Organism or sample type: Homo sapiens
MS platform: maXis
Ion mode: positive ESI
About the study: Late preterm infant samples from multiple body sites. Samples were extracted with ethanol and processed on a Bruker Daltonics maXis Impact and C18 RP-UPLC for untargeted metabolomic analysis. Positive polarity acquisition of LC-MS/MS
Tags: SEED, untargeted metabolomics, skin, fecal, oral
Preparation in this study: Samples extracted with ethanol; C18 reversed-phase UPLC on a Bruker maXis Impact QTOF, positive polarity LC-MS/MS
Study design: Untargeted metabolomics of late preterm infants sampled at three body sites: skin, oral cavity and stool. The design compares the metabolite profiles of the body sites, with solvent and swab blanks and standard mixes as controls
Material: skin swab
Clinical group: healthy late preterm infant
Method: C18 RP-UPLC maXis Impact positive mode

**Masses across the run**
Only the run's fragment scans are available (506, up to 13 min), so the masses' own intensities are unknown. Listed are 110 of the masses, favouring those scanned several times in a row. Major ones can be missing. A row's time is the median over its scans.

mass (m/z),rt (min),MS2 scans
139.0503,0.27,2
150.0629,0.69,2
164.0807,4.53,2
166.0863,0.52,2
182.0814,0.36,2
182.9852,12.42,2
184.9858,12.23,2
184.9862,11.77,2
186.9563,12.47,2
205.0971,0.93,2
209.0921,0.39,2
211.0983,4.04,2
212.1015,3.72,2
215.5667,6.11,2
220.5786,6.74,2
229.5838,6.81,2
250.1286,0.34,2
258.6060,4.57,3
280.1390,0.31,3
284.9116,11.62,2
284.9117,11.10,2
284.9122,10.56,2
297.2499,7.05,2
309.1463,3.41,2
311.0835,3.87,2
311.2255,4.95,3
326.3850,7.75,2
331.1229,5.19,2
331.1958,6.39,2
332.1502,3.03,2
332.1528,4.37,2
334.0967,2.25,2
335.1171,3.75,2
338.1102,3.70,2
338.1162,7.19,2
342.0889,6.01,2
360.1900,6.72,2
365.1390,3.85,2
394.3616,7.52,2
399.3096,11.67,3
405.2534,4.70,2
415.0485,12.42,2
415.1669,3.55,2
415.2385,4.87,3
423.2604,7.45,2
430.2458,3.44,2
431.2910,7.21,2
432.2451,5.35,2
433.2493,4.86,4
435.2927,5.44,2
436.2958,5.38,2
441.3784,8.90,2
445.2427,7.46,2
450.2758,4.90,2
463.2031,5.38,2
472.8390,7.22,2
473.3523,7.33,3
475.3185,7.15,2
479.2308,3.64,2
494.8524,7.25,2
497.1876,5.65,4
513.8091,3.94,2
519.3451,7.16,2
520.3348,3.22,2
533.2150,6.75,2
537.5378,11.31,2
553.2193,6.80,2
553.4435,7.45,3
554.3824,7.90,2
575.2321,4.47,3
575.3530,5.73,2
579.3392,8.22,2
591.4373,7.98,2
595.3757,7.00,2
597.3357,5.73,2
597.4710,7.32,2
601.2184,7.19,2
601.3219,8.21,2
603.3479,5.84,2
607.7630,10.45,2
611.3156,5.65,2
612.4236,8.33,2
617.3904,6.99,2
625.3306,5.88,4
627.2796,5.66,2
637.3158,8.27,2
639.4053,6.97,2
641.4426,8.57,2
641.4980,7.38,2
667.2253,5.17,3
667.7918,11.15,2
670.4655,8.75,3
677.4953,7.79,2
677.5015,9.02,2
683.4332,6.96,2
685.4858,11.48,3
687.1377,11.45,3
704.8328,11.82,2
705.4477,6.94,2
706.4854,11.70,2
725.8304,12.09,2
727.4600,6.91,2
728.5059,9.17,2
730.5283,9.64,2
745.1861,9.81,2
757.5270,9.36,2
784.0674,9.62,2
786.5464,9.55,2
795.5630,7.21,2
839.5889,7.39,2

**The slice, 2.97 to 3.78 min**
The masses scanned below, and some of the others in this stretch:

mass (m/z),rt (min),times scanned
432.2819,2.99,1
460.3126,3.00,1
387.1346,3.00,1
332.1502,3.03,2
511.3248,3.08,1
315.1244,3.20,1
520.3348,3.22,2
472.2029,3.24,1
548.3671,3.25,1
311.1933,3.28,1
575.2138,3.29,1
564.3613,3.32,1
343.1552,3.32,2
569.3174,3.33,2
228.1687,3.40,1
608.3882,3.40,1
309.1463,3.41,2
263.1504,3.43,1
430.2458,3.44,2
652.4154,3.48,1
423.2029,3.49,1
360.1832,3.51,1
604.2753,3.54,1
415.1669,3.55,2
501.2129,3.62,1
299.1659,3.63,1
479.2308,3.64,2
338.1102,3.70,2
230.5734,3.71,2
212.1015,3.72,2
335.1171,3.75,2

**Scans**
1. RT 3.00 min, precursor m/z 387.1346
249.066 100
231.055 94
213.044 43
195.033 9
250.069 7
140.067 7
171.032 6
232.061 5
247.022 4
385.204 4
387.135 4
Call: Ranked ion formulas (unconfirmed): C15H23N4O6S+ 0.09.

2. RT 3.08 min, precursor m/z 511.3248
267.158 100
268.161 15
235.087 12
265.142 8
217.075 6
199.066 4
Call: Ion formula C26H48NaO8+; adduct and structure open. A better scan would help confirm this. (p = 0.96)

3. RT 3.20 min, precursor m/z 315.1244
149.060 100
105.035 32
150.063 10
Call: [M+H]+ of C18H18O5; probably Diethylene glycol dibenzoate, O=C(OCCOCCOC(=O)c1ccccc1)c1ccccc1 or a near isomer. (p = 0.89).
Peaks:
  105.035: C7H5O+
  149.060: C9H9O2+
Structure candidates for C18H18O5 [M+H]+, most likely first:
  Diethylene glycol dibenzoate, O=C(OCCOCCOC(=O)c1ccccc1)c1ccccc1 0.48
  none of these 0.52

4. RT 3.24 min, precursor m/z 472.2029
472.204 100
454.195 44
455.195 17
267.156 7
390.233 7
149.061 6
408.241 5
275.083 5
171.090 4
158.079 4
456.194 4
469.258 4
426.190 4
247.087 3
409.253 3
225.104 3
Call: Losses from the precursor: H2O to 454.195.

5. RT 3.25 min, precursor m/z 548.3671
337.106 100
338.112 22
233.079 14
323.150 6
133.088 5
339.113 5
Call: Tentative composition C24H54NO12+. A better scan would help confirm this. Some main peaks are unassigned, so the spectrum may be mixed.

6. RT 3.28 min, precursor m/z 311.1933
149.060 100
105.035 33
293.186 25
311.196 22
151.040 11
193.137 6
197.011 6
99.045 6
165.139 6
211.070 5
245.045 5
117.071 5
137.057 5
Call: Tentative composition C16H27N2O4+. A better scan would help confirm this. (p = 0.69).
Peaks:
  99.045: C5H7O2+
  105.035: C7H5O+
  117.071: C9H9+
  137.057: C3H9N2O4+
  149.060: C9H9O2+
  151.040: C8H7O3+
  165.139: C10H17N2+
  211.070: C9H11N2O4+
  293.186: C16H25N2O3+
  311.196: precursor

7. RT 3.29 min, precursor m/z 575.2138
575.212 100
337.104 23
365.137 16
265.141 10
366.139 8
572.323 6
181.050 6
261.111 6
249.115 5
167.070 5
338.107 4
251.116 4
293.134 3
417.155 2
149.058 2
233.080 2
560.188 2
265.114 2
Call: [M+Na]+ of C27H36O12; probably Lyoniside, COc1cc(C2c3c(cc(OC)c(O)c3OC)CC(CO)C2COC2OCC(O)C(O)C2O)cc(OC)c1O or a near isomer. A better scan would help confirm this. (p = 0.72).
Peaks:
  149.058: C7H10NaO2+
  167.070: C9H11O3+
  181.050: C9H9O4+
  249.115: C14H17O4+
  337.104: C18H18NaO5+
  365.137: C20H22NaO5+
  575.212: precursor
Structure candidates for C27H36O12 [M+Na]+, most likely first:
  Lyoniside, COc1cc(C2c3c(cc(OC)c(O)c3OC)CC(CO)C2COC2OCC(O)C(O)C2O)cc(OC)c1O 0.21
  COc1cc(C2c3c(cc(OC)c(OC4OCC(O)C(O)C4O)c3OC)CC(CO)C2CO)cc(OC)c1O 0.04
  none of these 0.75

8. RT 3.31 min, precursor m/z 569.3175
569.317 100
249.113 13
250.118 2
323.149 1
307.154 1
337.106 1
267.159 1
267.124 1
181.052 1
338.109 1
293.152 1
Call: [M+Na]+ of C24H50O13, probably dodecaethylene glycol, OCCOCCOCCOCCOCCOCCOCCOCCOCCOCCOCCOCCO. Another ion of the same compound would help confirm this. (p = 0.74).
Peaks:
  181.052: C9H9O4+
  249.113: C14H17O4+
  569.317: precursor

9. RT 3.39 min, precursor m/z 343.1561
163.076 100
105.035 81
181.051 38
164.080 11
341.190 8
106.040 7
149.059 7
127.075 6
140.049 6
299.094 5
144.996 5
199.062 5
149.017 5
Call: Tentatively Di(propylene glycol) dibenzoate, CC(COCC(C)OC(=O)c1ccccc1)OC(=O)c1ccccc1 (C20H22O5, [M+H]+). (p = 0.59).
Peaks:
  105.035: C7H5O+
  127.075: C7H11O2+
  149.059: C9H9O2+
  163.076: C10H11O2+
  181.051: C9H9O4+
  199.062: C9H11O5+
  299.094: C17H15O5+
Structure candidates for C20H22O5 [M+H]+, most likely first:
  Di(propylene glycol) dibenzoate, CC(COCC(C)OC(=O)c1ccccc1)OC(=O)c1ccccc1 0.59
  2-(2-benzoyloxypropoxy)propyl benzoate, CC(COC(=O)c1ccccc1)OCC(C)OC(=O)c1ccccc1 0.11
  3-(3-benzoyloxypropoxy)propyl benzoate, O=C(OCCCOCCCOC(=O)c1ccccc1)c1ccccc1 0.10
  2-(1-benzoyloxypropan-2-yloxy)propyl benzoate, CC(COC(=O)c1ccccc1)OC(C)COC(=O)c1ccccc1 0.09
  none of these 0.11

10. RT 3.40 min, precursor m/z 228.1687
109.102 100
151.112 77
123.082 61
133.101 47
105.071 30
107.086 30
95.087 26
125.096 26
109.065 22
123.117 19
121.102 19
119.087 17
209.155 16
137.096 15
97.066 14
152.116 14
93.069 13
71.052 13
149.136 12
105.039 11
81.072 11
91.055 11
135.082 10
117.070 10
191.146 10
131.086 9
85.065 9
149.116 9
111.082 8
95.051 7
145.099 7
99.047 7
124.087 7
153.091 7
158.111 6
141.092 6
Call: Likely formula C13H22O3 ([M+H]+, ion C13H23O3+). What was isolated is the M+1 isotope of that ion. (p = 0.71)

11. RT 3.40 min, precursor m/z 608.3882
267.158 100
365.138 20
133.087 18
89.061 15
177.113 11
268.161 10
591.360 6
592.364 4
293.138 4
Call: Tentatively HO-PEG13-OH, OCCOCCOCCOCCOCCOCCOCCOCCOCCOCCOCCOCCOCCO (C26H54O14, [M+NH4]+). (p = 0.69).
Peaks:
  89.061: C4H9O2+
  133.087: C6H13O3+
  177.113: C8H17O4+
  267.158: C15H23O4+
  293.138: C16H21O5+
  591.360: C26H55O14+
Structure candidates for C26H54O14 [M+NH4]+, most likely first:
  HO-PEG13-OH, OCCOCCOCCOCCOCCOCCOCCOCCOCCOCCOCCOCCOCCO 0.69
  none of these 0.31

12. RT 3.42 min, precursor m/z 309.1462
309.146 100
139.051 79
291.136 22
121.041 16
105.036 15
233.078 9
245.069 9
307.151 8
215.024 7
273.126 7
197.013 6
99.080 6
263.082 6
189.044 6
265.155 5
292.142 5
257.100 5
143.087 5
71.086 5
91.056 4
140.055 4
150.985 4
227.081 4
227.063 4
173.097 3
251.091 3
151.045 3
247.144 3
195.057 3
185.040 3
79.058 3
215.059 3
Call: Likely formula C15H20N2O5 ([M+H]+, ion C15H21N2O5+). (p = 0.82).
Peaks:
  71.086: C5H11+
  91.056: C7H7+
  99.080: C6H11O+
  105.036: C7H5O+
  121.041: C6H5N2O+
  139.051: C6H7N2O2+
  143.087: C11H11+
  173.097: C12H13O+
  195.057: C12H7N2O+
  227.081: C13H11N2O2+
  247.144: C14H19N2O2+
  251.091: C13H15O5+
  265.155: C14H21N2O3+
  273.126: C15H17N2O3+
  291.136: C15H19N2O4+
  309.146: precursor

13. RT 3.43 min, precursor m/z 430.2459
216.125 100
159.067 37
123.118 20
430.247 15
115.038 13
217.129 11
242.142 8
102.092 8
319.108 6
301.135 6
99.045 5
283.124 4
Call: [M+H]+ of C21H35NO8, probably COC(=O)CCC(=O)OCCN1C(C)(C)CC(OC(=O)CCC(=O)OC)CC1(C)C. (p = 0.77).
Peaks:
  99.045: C5H7O2+
  102.092: C5H12NO+
  115.038: C5H7O3+ from *C(=O)CCC(=O)OC
  123.118: C9H15+
  159.067: C7H11O4+ from *CCOC(=O)CCC(=O)OC
  216.125: C10H18NO4+
  430.247: precursor
Structure candidates for C21H35NO8 [M+H]+, most likely first:
  COC(=O)CCC(=O)OCCN1C(C)(C)CC(OC(=O)CCC(=O)OC)CC1(C)C 0.77
  none of these 0.23

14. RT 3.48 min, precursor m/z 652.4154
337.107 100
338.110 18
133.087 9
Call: Tentative composition C28H62NO15+.

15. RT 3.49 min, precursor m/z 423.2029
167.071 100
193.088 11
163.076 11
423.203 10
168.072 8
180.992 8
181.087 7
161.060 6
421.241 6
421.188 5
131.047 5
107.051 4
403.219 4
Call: Tentatively 5,5'-Dimethoxysecoisolariciresinol, COc1cc(CC(CO)C(CO)Cc2cc(OC)c(O)c(OC)c2)cc(OC)c1O (C22H30O8, [M+H]+). (p = 0.52).
Peaks:
  107.051: C7H7O+
  131.047: C9H7O+
  161.060: C10H9O2+
  163.076: C10H11O2+
  167.071: C9H11O3+
  181.087: C10H13O3+
  193.088: C11H13O3+
  423.203: precursor
Structure candidates for C22H30O8 [M+H]+, most likely first:
  5,5'-Dimethoxysecoisolariciresinol, COc1cc(CC(CO)C(CO)Cc2cc(OC)c(O)c(OC)c2)cc(OC)c1O 0.52
  COc1cc(CC(O)C(O)CC(O)CCc2cc(OC)c(O)c(OC)c2)ccc1O 0.03
  none of these 0.45

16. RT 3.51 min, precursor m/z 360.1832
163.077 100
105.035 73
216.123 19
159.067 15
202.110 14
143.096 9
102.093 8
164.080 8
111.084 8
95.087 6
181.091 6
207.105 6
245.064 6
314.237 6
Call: Tentatively Di(propylene glycol) dibenzoate, CC(COCC(C)OC(=O)c1ccccc1)OC(=O)c1ccccc1 (C20H22O5, [M+NH4]+). (p = 0.60).
Peaks:
  95.087: C7H11+
  105.035: C7H5O+
  159.067: C7H11O4+
  163.077: C10H11O2+
  202.110: C9H16NO4+
  216.123: C10H18NO4+
Structure candidates for C20H22O5 [M+NH4]+, most likely first:
  Di(propylene glycol) dibenzoate, CC(COCC(C)OC(=O)c1ccccc1)OC(=O)c1ccccc1 0.60
  2-(2-benzoyloxypropoxy)propyl benzoate, CC(COC(=O)c1ccccc1)OCC(C)OC(=O)c1ccccc1 0.14
  2-(1-benzoyloxypropan-2-yloxy)propyl benzoate, CC(COC(=O)c1ccccc1)OC(C)COC(=O)c1ccccc1 0.06
  3-(3-benzoyloxypropoxy)propyl benzoate, O=C(OCCCOCCCOC(=O)c1ccccc1)c1ccccc1 0.04
  none of these 0.16

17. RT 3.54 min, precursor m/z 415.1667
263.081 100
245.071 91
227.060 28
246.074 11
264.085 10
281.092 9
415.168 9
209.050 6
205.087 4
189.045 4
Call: Tentative composition C30H23O2+. May be an in-source fragment. Some main peaks are unassigned, so the spectrum may be mixed.

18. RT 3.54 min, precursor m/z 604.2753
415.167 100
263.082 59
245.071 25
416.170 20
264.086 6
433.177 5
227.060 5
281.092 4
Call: Likely formula C30H39N5O7 ([M+Na]+, ion C30H39N5NaO7+). Another ion of the same compound would help confirm this. (p = 0.75)

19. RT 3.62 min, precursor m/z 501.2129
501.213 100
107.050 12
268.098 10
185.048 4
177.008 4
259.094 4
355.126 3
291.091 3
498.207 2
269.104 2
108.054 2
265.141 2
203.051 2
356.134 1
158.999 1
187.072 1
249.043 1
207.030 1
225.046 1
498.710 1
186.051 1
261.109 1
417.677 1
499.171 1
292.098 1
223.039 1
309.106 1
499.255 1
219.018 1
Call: Tentatively OCC1OC(OC(CCc2ccc(O)cc2)CC(O)CCc2ccc(O)cc2)C(O)C(O)C1O or a related isomer (C25H34O9, [M+Na]+). Another ion of the same compound would help confirm this. (p = 0.54).
Peaks:
  107.050: C7H7O+
  187.072: C10H12NaO2+
  207.030: C10H7O5+
  259.094: C13H16NaO4+
  261.109: C13H18NaO4+
  501.213: precursor

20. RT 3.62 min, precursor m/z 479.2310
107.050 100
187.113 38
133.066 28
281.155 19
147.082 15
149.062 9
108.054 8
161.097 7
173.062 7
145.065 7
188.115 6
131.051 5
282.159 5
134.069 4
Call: Elutes with scan 19, and the two masses fit one molecule, C25H34O9, as [M+Na]+ there and [M+H]+ here. Tentatively OCC1OC(OC(CCc2ccc(O)cc2)CC(O)CCc2ccc(O)cc2)C(O)C(O)C1O or a related isomer (C25H34O9, [M+H]+). (p = 0.51). Class: Diarylheptanoids.
Peaks:
  107.050: C7H7O+
  131.051: C9H7O+
  133.066: C9H9O+
  145.065: C10H9O+
  147.082: C10H11O+
  149.062: C9H9O2+
  161.097: C11H13O+
  173.062: C11H9O2+
  187.113: C13H15O+
  281.155: C19H21O2+
Structure candidates for C25H34O9 [M+H]+, most likely first:
  OCC1OC(OC(CCc2ccc(O)cc2)CC(O)CCc2ccc(O)cc2)C(O)C(O)C1O 0.32
  OCC1OC(OC(CCc2ccc(O)cc2)C(O)CCCc2ccc(O)cc2)C(O)C(O)C1O 0.04
  none of these 0.64

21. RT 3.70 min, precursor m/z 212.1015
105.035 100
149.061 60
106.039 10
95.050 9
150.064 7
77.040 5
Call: Tentatively 2-(2-Hydroxyethoxy)ethyl benzoate, O=C(OCCOCCO)c1ccccc1 (C11H14O4, [M+H]+). What was isolated is the M+1 isotope of that ion. (p = 0.63)

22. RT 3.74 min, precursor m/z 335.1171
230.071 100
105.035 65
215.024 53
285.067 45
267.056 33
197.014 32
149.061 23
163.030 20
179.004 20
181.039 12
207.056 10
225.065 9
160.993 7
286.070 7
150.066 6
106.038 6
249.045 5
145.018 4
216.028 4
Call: Reads as metal adduct ion. (p = 0.66)

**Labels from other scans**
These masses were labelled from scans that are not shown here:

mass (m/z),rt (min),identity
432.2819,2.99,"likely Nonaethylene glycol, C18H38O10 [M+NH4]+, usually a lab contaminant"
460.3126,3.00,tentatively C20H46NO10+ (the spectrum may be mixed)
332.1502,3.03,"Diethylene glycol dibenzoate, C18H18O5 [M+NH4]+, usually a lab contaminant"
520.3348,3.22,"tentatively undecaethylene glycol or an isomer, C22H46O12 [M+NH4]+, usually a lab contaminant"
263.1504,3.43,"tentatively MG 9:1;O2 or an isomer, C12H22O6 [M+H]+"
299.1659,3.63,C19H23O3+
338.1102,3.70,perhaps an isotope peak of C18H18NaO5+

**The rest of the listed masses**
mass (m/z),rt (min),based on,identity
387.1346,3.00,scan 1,unknown
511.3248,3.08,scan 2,probably C26H48NaO8+
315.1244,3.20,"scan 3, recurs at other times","likely Diethylene glycol dibenzoate or an isomer, C18H18O5 [M+H]+, usually a lab contaminant (perhaps background, or a peak's tail)"
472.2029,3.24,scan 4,unknown
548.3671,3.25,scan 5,tentatively C24H54NO12+ (the spectrum may be mixed)
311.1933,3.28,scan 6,tentatively C16H27N2O4+
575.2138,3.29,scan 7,"likely Lyoniside or an isomer, C27H36O12 [M+Na]+"
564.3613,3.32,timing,"probably [M+NH4]+ of the molecule that gives 569.3174 (likely dodecaethylene glycol), usually a lab contaminant"
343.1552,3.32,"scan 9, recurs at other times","tentatively Di(propylene glycol) dibenzoate, C20H22O5 [M+H]+, usually a lab contaminant (perhaps background, or a peak's tail)"
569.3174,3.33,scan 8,"likely dodecaethylene glycol, C24H50O13 [M+Na]+, usually a lab contaminant"
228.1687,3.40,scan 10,perhaps an isotope peak of C13H23O3+
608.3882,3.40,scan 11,"tentatively HO-PEG13-OH, C26H54O14 [M+NH4]+, usually a lab contaminant"
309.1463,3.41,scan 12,probably C15H20N2O5 [M+H]+
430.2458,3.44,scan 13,"likely COC(=O)CCC(=O)OCCN1C(C)(C)CC(OC(=O)CCC(=O)OC)CC1(C)C, C21H35NO8 [M+H]+, usually a lab contaminant"
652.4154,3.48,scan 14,tentatively C28H62NO15+
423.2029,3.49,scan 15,"tentatively 5,5'-Dimethoxysecoisolariciresinol, C22H30O8 [M+H]+"
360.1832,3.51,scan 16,"tentatively Di(propylene glycol) dibenzoate, C20H22O5 [M+NH4]+, usually a lab contaminant"
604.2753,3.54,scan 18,probably C30H39N5O7 [M+Na]+
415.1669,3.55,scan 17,tentatively C30H23O2+ (the spectrum may be mixed)
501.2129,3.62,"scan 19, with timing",probably [M+Na]+ of the molecule that gives 479.2308 (C25H34O9)
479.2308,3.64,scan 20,"tentatively OCC1OC(OC(CCc2ccc(O)cc2)CC(O)CCc2ccc(O)cc2)C(O)C(O)C1O or an isomer, C25H34O9 [M+H]+"
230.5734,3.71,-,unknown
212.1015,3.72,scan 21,perhaps an isotope peak of C11H15O4+
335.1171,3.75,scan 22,probably a metal adduct ion

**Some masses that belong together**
- At 3.33 min, 2 masses probably come from one molecule, likely dodecaethylene glycol (C24H50O13), usually a lab contaminant: 569.3174 [M+Na]+ and 564.3613 [M+NH4]+.
- At 3.64 min, 2 masses probably come from one molecule, tentatively OCC1OC(OC(CCc2ccc(O)cc2)CC(O)CCc2ccc(O)cc2)C(O)C(O)C1O or an isomer (C25H34O9): 479.2308 [M+H]+ and 501.2129 [M+Na]+.